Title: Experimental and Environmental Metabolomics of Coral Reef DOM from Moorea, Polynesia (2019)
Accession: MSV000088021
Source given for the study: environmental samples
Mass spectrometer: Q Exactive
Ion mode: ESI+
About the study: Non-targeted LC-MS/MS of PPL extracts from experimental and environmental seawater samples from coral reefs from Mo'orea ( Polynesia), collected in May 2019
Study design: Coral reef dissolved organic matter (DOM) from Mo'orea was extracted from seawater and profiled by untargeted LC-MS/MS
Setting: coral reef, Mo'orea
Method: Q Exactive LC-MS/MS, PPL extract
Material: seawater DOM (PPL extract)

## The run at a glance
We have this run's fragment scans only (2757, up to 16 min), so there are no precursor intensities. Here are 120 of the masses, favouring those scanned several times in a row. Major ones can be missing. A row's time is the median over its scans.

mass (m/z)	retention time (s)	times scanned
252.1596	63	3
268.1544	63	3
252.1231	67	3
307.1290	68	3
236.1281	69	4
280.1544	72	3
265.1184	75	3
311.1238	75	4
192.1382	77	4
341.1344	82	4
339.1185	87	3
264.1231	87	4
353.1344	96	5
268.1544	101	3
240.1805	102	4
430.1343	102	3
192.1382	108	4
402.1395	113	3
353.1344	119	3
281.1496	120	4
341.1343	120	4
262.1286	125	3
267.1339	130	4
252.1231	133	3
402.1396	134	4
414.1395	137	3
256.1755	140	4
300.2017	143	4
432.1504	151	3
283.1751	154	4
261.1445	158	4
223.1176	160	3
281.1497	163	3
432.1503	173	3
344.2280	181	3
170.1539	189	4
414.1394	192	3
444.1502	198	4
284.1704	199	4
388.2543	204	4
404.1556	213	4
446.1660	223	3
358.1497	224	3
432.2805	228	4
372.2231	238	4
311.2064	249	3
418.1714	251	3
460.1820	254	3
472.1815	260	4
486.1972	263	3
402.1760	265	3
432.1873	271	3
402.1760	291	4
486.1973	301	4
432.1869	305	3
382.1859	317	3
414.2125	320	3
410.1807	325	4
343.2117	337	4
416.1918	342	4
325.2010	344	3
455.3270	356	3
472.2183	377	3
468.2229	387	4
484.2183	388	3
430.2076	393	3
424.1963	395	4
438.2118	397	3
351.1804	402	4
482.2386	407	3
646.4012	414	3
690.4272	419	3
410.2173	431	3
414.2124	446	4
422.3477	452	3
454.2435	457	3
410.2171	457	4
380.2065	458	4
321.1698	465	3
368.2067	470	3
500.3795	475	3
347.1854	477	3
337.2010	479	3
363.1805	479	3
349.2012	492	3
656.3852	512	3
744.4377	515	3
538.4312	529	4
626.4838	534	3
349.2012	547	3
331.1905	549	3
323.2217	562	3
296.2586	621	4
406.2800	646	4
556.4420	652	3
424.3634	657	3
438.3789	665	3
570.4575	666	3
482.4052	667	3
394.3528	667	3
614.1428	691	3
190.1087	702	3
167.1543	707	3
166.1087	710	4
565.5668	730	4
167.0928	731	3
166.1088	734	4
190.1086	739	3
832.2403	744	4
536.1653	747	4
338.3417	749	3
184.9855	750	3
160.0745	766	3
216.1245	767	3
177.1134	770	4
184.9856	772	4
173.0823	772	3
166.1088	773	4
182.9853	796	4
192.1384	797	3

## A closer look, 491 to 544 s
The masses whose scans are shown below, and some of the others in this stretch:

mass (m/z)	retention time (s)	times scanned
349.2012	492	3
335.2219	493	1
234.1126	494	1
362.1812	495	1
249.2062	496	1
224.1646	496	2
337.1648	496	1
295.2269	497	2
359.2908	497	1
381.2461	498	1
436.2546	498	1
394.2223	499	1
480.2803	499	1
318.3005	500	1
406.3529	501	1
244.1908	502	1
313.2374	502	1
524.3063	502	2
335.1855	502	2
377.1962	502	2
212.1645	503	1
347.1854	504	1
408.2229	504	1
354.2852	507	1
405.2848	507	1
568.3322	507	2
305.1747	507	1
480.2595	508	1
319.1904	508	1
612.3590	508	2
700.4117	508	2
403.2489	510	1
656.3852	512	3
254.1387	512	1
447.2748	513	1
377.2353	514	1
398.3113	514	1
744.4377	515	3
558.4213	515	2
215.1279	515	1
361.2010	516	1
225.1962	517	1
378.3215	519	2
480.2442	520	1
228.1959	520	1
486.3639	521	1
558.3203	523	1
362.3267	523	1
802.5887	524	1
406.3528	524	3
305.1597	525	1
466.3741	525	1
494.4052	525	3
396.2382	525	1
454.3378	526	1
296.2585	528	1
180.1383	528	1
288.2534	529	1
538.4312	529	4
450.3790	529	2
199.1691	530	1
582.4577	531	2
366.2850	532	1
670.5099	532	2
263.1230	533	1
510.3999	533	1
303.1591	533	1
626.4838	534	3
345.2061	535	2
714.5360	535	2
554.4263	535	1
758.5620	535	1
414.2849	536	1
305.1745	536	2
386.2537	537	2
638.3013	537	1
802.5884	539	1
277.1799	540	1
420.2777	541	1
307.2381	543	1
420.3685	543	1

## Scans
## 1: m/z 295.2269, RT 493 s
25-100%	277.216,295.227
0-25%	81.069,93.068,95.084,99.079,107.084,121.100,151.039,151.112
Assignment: Ion formula C18H31O3+; adduct and structure open.

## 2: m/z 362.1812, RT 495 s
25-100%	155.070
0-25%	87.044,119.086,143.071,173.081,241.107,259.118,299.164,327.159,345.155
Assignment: Tentatively CC1CC(=O)OC(C)CC(=O)OC(C)CC(=O)OC(C)CC(=O)O1 (C16H24O8, [M+NH4]+).
Structure candidates for C16H24O8 [M+NH4]+, most likely first: 0.53 CC1CC(=O)OC(C)CC(=O)OC(C)CC(=O)OC(C)CC(=O)O1; 0.47 none of these
Peak assignments: m/z 87.044 C4H7O2+; m/z 143.071 C7H11O3+; m/z 155.070 C8H11O3+; m/z 173.081 C8H13O4+; m/z 241.107 C12H17O5+; m/z 259.118 C12H19O6+; m/z 345.155 C16H25O8+ (loss of NH3)

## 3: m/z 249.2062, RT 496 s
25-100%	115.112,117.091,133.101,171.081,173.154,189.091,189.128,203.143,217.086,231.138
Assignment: Ion formula probably C13H29O4+. This scan alone may not settle the call.

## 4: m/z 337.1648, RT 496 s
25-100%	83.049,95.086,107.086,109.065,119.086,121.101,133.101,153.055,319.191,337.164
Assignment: Ion C18H25O6+, likely [M+H]+ of C18H24O6; structure open.
Peak assignments: m/z 83.049 C5H7O+; m/z 95.086 C7H11+; m/z 107.086 C8H11+; m/z 109.065 C7H9O+; m/z 119.086 C9H11+; m/z 121.101 C9H13+; m/z 133.101 C10H13+; m/z 153.055 C8H9O3+; m/z 337.164 C18H25O6+ (precursor)

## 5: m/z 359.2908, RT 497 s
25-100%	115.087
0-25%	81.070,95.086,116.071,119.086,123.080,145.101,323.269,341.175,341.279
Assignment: [M+H]+ of C19H38N2O4; a weak lead is 3-hydroxytetradecanoyl ornithine, CCCCCCCCCCCC(O)CC(=O)NC(CCCN)C(=O)O or something close to it.
Peak assignments: m/z 81.070 C6H9+; m/z 95.086 C7H11+; m/z 115.087 C5H11N2O+; m/z 116.071 C5H10NO2+; m/z 119.086 C9H11+; m/z 123.080 C8H11O+; m/z 145.101 C11H13+; m/z 323.269 C19H35N2O2+ (loss of 2 H2O)

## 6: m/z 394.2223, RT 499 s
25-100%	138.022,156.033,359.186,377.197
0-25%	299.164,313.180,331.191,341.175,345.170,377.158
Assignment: Ion C21H32NO6+, likely [M+NH4]+ of C21H28O6; structure open.
Peak assignments: m/z 299.164 C19H23O3+; m/z 313.180 C20H25O3+; m/z 331.191 C20H27O4+ (loss of CH5NO2); m/z 341.175 C21H25O4+ (loss of 2 H2O + NH3); m/z 345.170 C20H25O5+; m/z 359.186 C21H27O5+ (loss of H2O + NH3); m/z 377.197 C21H29O6+ (loss of NH3)

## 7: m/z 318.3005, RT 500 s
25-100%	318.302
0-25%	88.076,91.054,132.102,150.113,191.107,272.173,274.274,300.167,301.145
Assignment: [M]+ of C18H40NO3; a weak lead is dodecyl-tris(2-hydroxyethyl)azanium, CCCCCCCCCCCC[N+](CCO)(CCO)CCO or something close to it. Class: Organonitrogen compounds.
Structure candidates for C18H40NO3 [M]+, most likely first: 0.37 dodecyl-tris(2-hydroxyethyl)azanium, CCCCCCCCCCCC[N+](CCO)(CCO)CCO; 0.63 none of these
Peak assignments: m/z 88.076 C4H10NO+; m/z 91.054 C7H7+; m/z 132.102 C6H14NO2+; m/z 150.113 C6H16NO3+; m/z 274.274 C16H36NO2+ (loss of C2H4O); m/z 318.302 C18H40NO3+ (precursor)

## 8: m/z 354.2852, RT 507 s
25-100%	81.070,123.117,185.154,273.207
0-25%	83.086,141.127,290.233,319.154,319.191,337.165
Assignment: Low-mass fragments fit 141.127 C9H17O+, 123.117 C9H15+, 81.070 C6H9+. No confident formula. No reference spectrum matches.

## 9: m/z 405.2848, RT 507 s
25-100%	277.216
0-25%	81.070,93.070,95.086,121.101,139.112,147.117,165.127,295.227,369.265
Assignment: Tentatively the lipid MG 18:1;O3 (C21H40O7, [M+H]+).
Peak assignments: m/z 81.070 C6H9+; m/z 93.070 C7H9+; m/z 95.086 C7H11+; m/z 121.101 C9H13+; m/z 139.112 C9H15O+; m/z 147.117 C11H15+; m/z 165.127 C11H17O+; m/z 277.216 C18H29O2+; m/z 295.227 C18H31O3+; m/z 369.265 C21H37O5+ (loss of 2 H2O)

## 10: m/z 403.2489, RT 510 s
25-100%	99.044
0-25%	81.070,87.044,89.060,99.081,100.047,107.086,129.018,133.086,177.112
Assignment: Low-mass fragments fit 133.086 C6H13O3+, 99.044 C5H7O2+, 89.060 C4H9O2+. Often a marker: 89.060 (polyethylene glycol unit); isomers are possible. Formula candidates: C24H35O5+, score 0.49. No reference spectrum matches.

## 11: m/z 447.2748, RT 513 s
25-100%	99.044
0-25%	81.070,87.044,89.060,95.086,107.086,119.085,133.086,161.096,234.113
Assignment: Formula candidates: C26H39O6+, score 0.67. Assuming C26H39O6+: assigned product ions: 99.044 C5H7O2+, 81.070 C6H9+. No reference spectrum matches.

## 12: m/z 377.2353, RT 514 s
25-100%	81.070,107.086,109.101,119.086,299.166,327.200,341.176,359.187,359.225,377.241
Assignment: Precursor loses H2O to 359.225. Low-mass fragments fit 119.086 C9H11+, 109.101 C8H13+, 107.086 C8H11+, 81.070 C6H9+. No confident formula. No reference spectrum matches.

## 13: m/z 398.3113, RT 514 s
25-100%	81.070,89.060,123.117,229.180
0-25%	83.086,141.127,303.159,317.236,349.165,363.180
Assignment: Ion formula probably C19H44NO7+.
Peak assignments: m/z 81.070 C6H9+; m/z 83.086 C6H11+; m/z 89.060 C4H9O2+; m/z 123.117 C9H15+; m/z 141.127 C9H17O+

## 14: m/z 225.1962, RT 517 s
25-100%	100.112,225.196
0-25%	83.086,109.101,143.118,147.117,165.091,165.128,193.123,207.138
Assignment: Tentatively Dicyclohexylurea, O=C(NC1CCCCC1)NC1CCCCC1 (C13H24N2O, [M+H]+).
Structure candidates for C13H24N2O [M+H]+, most likely first: 0.70 Dicyclohexylurea, O=C(NC1CCCCC1)NC1CCCCC1; 0.30 none of these
Peak assignments: m/z 83.086 C6H11+; m/z 100.112 C6H14N+; m/z 109.101 C8H13+; m/z 143.118 C7H15N2O+ (loss of C6H10); m/z 147.117 C11H15+; m/z 165.128 C11H17O+ (loss of C2H8N2); m/z 225.196 C13H25N2O+ (precursor)

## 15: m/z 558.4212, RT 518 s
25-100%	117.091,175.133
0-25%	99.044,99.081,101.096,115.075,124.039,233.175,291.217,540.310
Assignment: [M+NH4]+ of C27H56O10; probably PPG (9), CC(O)COC(C)COC(C)COC(C)COC(C)COC(C)COC(C)COC(C)COC(C)CO or a near isomer.
Structure candidates for C27H56O10 [M+NH4]+, most likely first: 0.37 PPG (9), CC(O)COC(C)COC(C)COC(C)COC(C)COC(C)COC(C)COC(C)COC(C)CO; 0.63 none of these
Peak assignments: m/z 99.081 C6H11O+; m/z 101.096 C6H13O+; m/z 115.075 C6H11O2+; m/z 117.091 C6H13O2+; m/z 175.133 C9H19O3+; m/z 233.175 C12H25O4+

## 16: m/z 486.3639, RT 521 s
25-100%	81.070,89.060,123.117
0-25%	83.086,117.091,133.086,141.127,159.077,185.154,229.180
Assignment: Ion C23H52NO9+, likely [M+NH4]+ of C23H48O9; structure open.
Peak assignments: m/z 81.070 C6H9+; m/z 83.086 C6H11+; m/z 89.060 C4H9O2+; m/z 117.091 C6H13O2+; m/z 123.117 C9H15+; m/z 133.086 C6H13O3+; m/z 141.127 C9H17O+; m/z 185.154 C11H21O2+; m/z 229.180 C13H25O3+

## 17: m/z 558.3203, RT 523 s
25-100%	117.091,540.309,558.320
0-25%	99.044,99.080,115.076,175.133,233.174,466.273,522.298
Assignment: Precursor loses H2O to 540.309, 2 H2O to 522.298. Formula candidates: C28H49NO8P+, score 0.66; C33H45NNaO5+, score 0.12. Top candidate: [M+H]+ of C28H48NO8P. Assuming C28H49NO8P+: fragment formulas: 540.309 C28H47NO7P+, 522.298 C28H45NO6P+, 466.273 C25H41NO5P+, 233.174 C12H25O4+, 175.133 C9H19O3+, 117.091 C6H13O2+, 115.076 C6H11O2+, 99.080 C6H11O+, 99.044 C5H7O2+. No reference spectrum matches.

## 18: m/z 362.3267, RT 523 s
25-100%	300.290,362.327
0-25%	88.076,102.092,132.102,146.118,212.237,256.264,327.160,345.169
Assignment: Ion formula C20H44NO4+; adduct and structure open.
Peak assignments: m/z 88.076 C4H10NO+; m/z 102.092 C5H12NO+; m/z 132.102 C6H14NO2+; m/z 146.118 C7H16NO2+; m/z 212.237 C14H30N+; m/z 256.264 C16H34NO+; m/z 300.290 C18H38NO2+ (loss of C2H6O2); m/z 362.327 C20H44NO4+ (precursor)

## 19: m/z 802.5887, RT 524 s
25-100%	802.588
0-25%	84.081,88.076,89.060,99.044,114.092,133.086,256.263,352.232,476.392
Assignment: Low-mass fragments fit 133.086 C6H13O3+, 114.092 C6H12NO+, 99.044 C5H7O2+, 89.060 C4H9O2+, 88.076 C4H10NO+, 84.081 C5H10N+. Often a marker: 133.086 (polyethylene glycol unit), 89.060 (polyethylene glycol unit), 84.081 (lysine or pipecolate immonium); isomers are possible. No confident formula. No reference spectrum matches.

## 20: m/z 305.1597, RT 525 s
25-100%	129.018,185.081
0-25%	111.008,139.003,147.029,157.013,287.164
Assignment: [M+H]+ of C14H24O7; a weak lead is 1,3-Dibutyl citrate, CCCCOC(=O)CC(O)(CC(=O)OCCCC)C(=O)O or something close to it. Class: Carboxylic acids and derivatives.
Peak assignments: m/z 111.008 C5H3O3+; m/z 129.018 C5H5O4+; m/z 157.013 C6H5O5+; m/z 185.081 C9H13O4+

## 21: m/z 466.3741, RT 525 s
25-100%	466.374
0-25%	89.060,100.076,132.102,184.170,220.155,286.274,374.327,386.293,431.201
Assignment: Ion formula probably C24H52NO7+. The call may need more than this one scan.
Peak assignments: m/z 184.170 C11H22NO+; m/z 220.155 C10H22NO4+; m/z 286.274 C17H36NO2+; m/z 374.327 C21H44NO4+ (loss of C3H8O3); m/z 466.374 C24H52NO7+ (precursor)

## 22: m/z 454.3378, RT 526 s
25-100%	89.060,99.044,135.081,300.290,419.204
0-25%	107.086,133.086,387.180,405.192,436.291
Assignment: Ion formula probably C22H48NO8+. The call may need more than this one scan.
Peak assignments: m/z 89.060 C4H9O2+; m/z 99.044 C5H7O2+; m/z 107.086 C8H11+; m/z 133.086 C6H13O3+; m/z 135.081 C9H11O+; m/z 300.290 C18H38NO2+

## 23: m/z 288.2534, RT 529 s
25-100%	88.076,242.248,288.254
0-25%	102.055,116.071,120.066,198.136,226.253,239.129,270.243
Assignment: Ion formula C16H34NO3+; adduct and structure open. Class: Carboxylic acids and derivatives.
Peak assignments: m/z 88.076 C4H10NO+; m/z 102.055 C4H8NO2+; m/z 116.071 C5H10NO2+; m/z 120.066 C4H10NO3+; m/z 226.253 C15H32N+ (loss of CH2O3); m/z 242.248 C15H32NO+ (loss of CH2O2); m/z 270.243 C16H32NO2+ (loss of H2O); m/z 288.254 C16H34NO3+ (precursor)

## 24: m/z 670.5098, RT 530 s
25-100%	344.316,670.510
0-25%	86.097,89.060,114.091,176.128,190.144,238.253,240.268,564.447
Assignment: Ion C34H72NO11+, likely [M+H]+ of C34H71NO11; structure open.
Structure candidates for C34H71NO11 [M+H]+, most likely first: 0.19 CCCCCCCCCCCCN(CCOCCOCCO)CCOCCOCCOCCOCCOCCOCCOCCO (in silico); 0.81 none of these
Peak assignments: m/z 86.097 C5H12N+; m/z 89.060 C4H9O2+; m/z 114.091 C6H12NO+; m/z 176.128 C8H18NO3+; m/z 190.144 C9H20NO3+; m/z 238.253 C16H32N+; m/z 240.268 C16H34N+; m/z 344.316 C20H42NO3+; m/z 564.447 C30H62NO8+; m/z 670.510 C34H72NO11+ (precursor)

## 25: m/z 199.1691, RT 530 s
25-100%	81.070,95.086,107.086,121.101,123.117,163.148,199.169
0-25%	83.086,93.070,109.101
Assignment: Ion formula C12H23O2+; adduct and structure open.
Peak assignments: m/z 81.070 C6H9+; m/z 83.086 C6H11+; m/z 93.070 C7H9+; m/z 95.086 C7H11+; m/z 107.086 C8H11+; m/z 109.101 C8H13+ (loss of C4H10O2); m/z 121.101 C9H13+; m/z 123.117 C9H15+ (loss of C3H8O2); m/z 163.148 C12H19+ (loss of 2 H2O); m/z 199.169 C12H23O2+ (precursor)

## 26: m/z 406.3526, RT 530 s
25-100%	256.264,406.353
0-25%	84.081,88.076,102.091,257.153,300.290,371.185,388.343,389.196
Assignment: Ion formula C22H48NO5+; adduct and structure open.
Peak assignments: m/z 84.081 C5H10N+; m/z 88.076 C4H10NO+; m/z 102.091 C5H12NO+; m/z 256.264 C16H34NO+; m/z 300.290 C18H38NO2+; m/z 388.343 C22H46NO4+ (loss of H2O); m/z 406.353 C22H48NO5+ (precursor)

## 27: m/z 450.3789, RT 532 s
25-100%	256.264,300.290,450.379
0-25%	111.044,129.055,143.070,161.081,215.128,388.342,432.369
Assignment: Ion formula C24H52NO6+; adduct and structure open.
Peak assignments: m/z 111.044 C6H7O2+; m/z 129.055 C6H9O3+; m/z 143.070 C7H11O3+; m/z 161.081 C7H13O4+; m/z 215.128 C11H19O4+; m/z 256.264 C16H34NO+; m/z 300.290 C18H38NO2+; m/z 388.342 C22H46NO4+ (loss of C2H6O2); m/z 432.369 C24H50NO5+ (loss of H2O); m/z 450.379 C24H52NO6+ (precursor)

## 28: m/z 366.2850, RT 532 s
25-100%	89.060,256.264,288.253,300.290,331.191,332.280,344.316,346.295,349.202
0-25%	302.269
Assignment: Ion formula probably C18H40NO6+. This scan alone may not settle the call.

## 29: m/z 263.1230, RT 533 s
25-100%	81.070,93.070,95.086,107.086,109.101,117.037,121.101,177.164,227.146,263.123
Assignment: Ion formula probably C13H24ClOS+.
Peak assignments: m/z 81.070 C6H9+; m/z 93.070 C7H9+; m/z 95.086 C7H11+; m/z 107.086 C8H11+; m/z 109.101 C8H13+; m/z 117.037 C5H9OS+; m/z 121.101 C9H13+; m/z 177.164 C13H21+; m/z 227.146 C13H23OS+ (loss of HCl); m/z 263.123 C13H24ClOS+ (precursor)

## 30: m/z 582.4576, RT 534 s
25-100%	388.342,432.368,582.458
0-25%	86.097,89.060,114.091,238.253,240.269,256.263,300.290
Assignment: Ion formula probably C30H64NO9+.
Structure candidates for C30H63NO9 [M+H]+, most likely first: 0.22 CCCCCCCCCCCCN(CCOCCOCCOCCO)CCOCCOCCOCCOCCO (in silico); 0.78 none of these
Peak assignments: m/z 86.097 C5H12N+; m/z 89.060 C4H9O2+; m/z 114.091 C6H12NO+; m/z 238.253 C16H32N+; m/z 240.269 C16H34N+; m/z 256.263 C16H34NO+; m/z 300.290 C18H38NO2+; m/z 388.342 C22H46NO4+; m/z 432.368 C24H50NO5+; m/z 582.458 C30H64NO9+ (precursor)

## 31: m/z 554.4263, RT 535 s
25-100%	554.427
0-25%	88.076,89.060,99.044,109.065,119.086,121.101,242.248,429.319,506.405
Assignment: Low-mass fragments fit 121.101 C9H13+, 119.086 C9H11+, 109.065 C7H9O+, 99.044 C5H7O2+, 89.060 C4H9O2+, 88.076 C4H10NO+. Often a marker: 89.060 (polyethylene glycol unit); isomers are possible. No confident formula. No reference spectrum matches.

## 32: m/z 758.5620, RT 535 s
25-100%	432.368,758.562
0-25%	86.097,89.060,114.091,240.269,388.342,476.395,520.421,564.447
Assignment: Ion formula probably C38H80NO13+.
Structure candidates for C38H79NO13 [M+H]+, most likely first: 0.09 CCCCCCCCCCCCN(CCOCCOCCOCCOCCO)CCOCCOCCOCCOCCOCCOCCOCCO (in silico); 0.05 CCCCCCCCCCCCN(CCOCCOCCOCCOCCOCCO)CCOCCOCCOCCOCCOCCOCCO (in silico); 0.86 none of these
Peak assignments: m/z 86.097 C5H12N+; m/z 89.060 C4H9O2+; m/z 114.091 C6H12NO+; m/z 240.269 C16H34N+; m/z 388.342 C22H46NO4+; m/z 432.368 C24H50NO5+; m/z 476.395 C26H54NO6+; m/z 520.421 C28H58NO7+; m/z 564.447 C30H62NO8+; m/z 758.562 C38H80NO13+ (precursor)

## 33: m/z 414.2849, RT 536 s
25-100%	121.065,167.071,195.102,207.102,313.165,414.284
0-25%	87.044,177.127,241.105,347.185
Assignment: Ion C22H40NO6+, likely [M+NH4]+ of C22H36O6; structure open.
Peak assignments: m/z 87.044 C4H7O2+; m/z 121.065 C8H9O+; m/z 167.071 C9H11O3+; m/z 177.127 C12H17O+; m/z 195.102 C11H15O3+; m/z 207.102 C12H15O3+; m/z 313.165 C16H25O6+; m/z 414.284 C22H40NO6+ (precursor)

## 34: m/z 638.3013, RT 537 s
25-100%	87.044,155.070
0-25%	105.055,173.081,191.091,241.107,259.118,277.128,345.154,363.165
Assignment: [M+NH4]+ of C28H44O15, probably CC(O)CC(=O)OC(C)CC(=O)OC(C)CC(=O)OC(C)CC(=O)OC(C)CC(=O)OC(C)CC(=O)OC(C)CC(=O)O.
Structure candidates for C28H44O15 [M+NH4]+, most likely first: 0.74 CC(O)CC(=O)OC(C)CC(=O)OC(C)CC(=O)OC(C)CC(=O)OC(C)CC(=O)OC(C)CC(=O)OC(C)CC(=O)O; 0.26 none of these
Peak assignments: m/z 87.044 C4H7O2+; m/z 105.055 C4H9O3+; m/z 155.070 C8H11O3+; m/z 173.081 C8H13O4+; m/z 191.091 C8H15O5+; m/z 241.107 C12H17O5+; m/z 259.118 C12H19O6+; m/z 277.128 C12H21O7+; m/z 345.154 C16H25O8+; m/z 363.165 C16H27O9+

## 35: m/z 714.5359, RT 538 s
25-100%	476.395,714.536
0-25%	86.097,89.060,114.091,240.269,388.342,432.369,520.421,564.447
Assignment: Ion formula probably C36H76NO12+.
Structure candidates for C36H75NO12 [M+H]+, most likely first: 0.16 CCCCCCCCCCCCN(CCOCCOCCOCCOCCOCCO)CCOCCOCCOCCOCCOCCO (in silico); 0.84 none of these
Peak assignments: m/z 86.097 C5H12N+; m/z 89.060 C4H9O2+; m/z 114.091 C6H12NO+; m/z 240.269 C16H34N+; m/z 388.342 C22H46NO4+; m/z 432.369 C24H50NO5+; m/z 476.395 C26H54NO6+; m/z 520.421 C28H58NO7+; m/z 564.447 C30H62NO8+; m/z 714.536 C36H76NO12+ (precursor)

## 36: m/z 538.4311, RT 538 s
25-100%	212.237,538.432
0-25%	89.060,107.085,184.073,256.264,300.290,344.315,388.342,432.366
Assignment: Ion C28H60NO8+, likely [M+H]+ of C28H59NO8; structure open.
Structure candidates for C28H59NO8 [M+H]+, most likely first: 0.10 CCCCCCCCCCCCN(CCOCCOCCOCCO)CCOCCOCCOCCO; 0.90 none of these
Peak assignments: m/z 212.237 C14H30N+; m/z 256.264 C16H34NO+; m/z 300.290 C18H38NO2+; m/z 344.315 C20H42NO3+; m/z 388.342 C22H46NO4+; m/z 538.432 C28H60NO8+ (precursor)

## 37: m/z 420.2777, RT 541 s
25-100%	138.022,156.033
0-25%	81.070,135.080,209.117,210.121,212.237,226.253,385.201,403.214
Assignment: Level 3: related to FA 18:1 amide of taurine, with +CH2O (+30.0106 Da). Ion C21H42NO5S+, neutral C21H41NO5S. The link is tentative.
Peak assignments: m/z 81.070 C6H9+; m/z 138.022 C3H8NO3S+; m/z 156.033 C3H10NO4S+

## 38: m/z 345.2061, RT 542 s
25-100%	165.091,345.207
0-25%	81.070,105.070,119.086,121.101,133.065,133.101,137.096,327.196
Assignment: Ion formula C21H29O4+; adduct and structure open.
Peak assignments: m/z 81.070 C6H9+; m/z 105.070 C8H9+; m/z 119.086 C9H11+; m/z 121.101 C9H13+; m/z 133.065 C9H9O+; m/z 133.101 C10H13+; m/z 137.096 C9H13O+; m/z 165.091 C10H13O2+; m/z 327.196 C21H27O3+ (loss of H2O); m/z 345.207 C21H29O4+ (precursor)

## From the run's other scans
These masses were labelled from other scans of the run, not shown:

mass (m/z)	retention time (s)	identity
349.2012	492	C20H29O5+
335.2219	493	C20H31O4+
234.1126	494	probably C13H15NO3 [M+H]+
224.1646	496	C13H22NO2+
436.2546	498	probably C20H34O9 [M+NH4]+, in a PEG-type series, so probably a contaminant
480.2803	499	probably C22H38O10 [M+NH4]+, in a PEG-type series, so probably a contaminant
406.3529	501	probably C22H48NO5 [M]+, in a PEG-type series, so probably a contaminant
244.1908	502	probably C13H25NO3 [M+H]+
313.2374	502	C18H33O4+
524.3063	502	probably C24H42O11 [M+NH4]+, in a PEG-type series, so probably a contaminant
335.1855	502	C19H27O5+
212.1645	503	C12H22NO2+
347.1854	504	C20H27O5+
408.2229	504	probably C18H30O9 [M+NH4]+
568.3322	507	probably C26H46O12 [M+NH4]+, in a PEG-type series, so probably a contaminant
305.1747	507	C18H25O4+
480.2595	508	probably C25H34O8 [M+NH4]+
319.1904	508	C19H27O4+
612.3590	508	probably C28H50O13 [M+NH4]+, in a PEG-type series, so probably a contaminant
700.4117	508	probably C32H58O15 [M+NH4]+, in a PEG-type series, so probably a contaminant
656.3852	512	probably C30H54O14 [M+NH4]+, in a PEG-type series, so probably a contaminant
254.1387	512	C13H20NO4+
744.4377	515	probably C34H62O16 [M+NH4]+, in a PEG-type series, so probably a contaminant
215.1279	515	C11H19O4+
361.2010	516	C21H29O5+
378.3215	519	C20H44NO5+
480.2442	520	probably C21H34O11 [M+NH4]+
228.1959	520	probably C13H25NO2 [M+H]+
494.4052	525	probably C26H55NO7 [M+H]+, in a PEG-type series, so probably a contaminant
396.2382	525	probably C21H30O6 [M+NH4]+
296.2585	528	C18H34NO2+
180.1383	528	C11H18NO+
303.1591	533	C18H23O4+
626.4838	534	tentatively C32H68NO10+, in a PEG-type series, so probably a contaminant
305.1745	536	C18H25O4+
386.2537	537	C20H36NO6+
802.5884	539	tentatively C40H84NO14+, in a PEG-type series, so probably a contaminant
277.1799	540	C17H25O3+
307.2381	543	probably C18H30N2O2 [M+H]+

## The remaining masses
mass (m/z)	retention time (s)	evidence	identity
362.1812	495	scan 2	tentatively CC1CC(=O)OC(C)CC(=O)OC(C)CC(=O)OC(C)CC(=O)O1, C16H24O8 [M+NH4]+
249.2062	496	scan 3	tentatively C13H29O4+
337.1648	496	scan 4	probably C18H24O6 [M+H]+
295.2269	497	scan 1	probably C18H31O3+
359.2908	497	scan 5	tentatively 3-hydroxytetradecanoyl ornithine or an isomer, C19H38N2O4 [M+H]+
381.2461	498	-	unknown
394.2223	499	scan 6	probably C21H28O6 [M+NH4]+
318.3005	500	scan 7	tentatively dodecyl-tris(2-hydroxyethyl)azanium or an isomer, C18H40NO3 [M]+, usually a lab contaminant
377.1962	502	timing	probably [M+H]+ of the molecule that gives 394.2223 (C21H28O6)
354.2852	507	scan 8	unknown
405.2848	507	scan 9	tentatively MG 18:1;O3, C21H40O7 [M+H]+
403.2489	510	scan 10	unknown
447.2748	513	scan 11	unknown
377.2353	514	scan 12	unknown
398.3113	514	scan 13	tentatively C19H44NO7+
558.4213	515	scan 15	likely PPG (9) or an isomer, C27H56O10 [M+NH4]+, usually a lab contaminant
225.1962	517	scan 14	tentatively Dicyclohexylurea, C13H24N2O [M+H]+, usually a lab contaminant
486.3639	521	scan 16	probably C23H48O9 [M+NH4]+
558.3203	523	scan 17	unknown
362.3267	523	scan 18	C20H44NO4+, in a PEG-type series, so probably a contaminant
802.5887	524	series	likely an ethoxylated polymer, one of a series 44.026 Da apart in neutral mass
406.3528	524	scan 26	C22H48NO5+, in a PEG-type series, so probably a contaminant
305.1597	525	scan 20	tentatively 1,3-Dibutyl citrate or an isomer, C14H24O7 [M+H]+, usually a lab contaminant
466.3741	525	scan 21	tentatively C24H52NO7+
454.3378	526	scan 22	tentatively C22H48NO8+
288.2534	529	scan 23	C16H34NO3+
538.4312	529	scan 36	probably C28H59NO8 [M+H]+, in a PEG-type series, so probably a contaminant
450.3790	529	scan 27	C24H52NO6+, in a PEG-type series, so probably a contaminant
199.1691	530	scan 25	C12H23O2+
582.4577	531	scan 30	tentatively C30H64NO9+, in a PEG-type series, so probably a contaminant
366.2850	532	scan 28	tentatively C18H40NO6+
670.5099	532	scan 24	probably C34H71NO11 [M+H]+, in a PEG-type series, so probably a contaminant
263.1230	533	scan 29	tentatively C13H24ClOS+
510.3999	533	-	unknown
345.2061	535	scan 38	C21H29O4+
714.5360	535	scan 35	tentatively C36H76NO12+, in a PEG-type series, so probably a contaminant
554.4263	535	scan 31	unknown
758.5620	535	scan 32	tentatively C38H80NO13+, in a PEG-type series, so probably a contaminant
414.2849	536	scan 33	probably C22H36O6 [M+NH4]+
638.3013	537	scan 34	likely CC(O)CC(=O)OC(C)CC(=O)OC(C)CC(=O)OC(C)CC(=O)OC(C)CC(=O)OC(C)CC(=O)OC(C)CC(=O)O, C28H44O15 [M+NH4]+, usually a lab contaminant
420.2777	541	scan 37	C21H42NO5S+
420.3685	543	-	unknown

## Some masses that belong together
- At 499 s, 2 masses probably come from one molecule, C21H28O6: 394.2223 [M+NH4]+ and 377.1962 [M+H]+.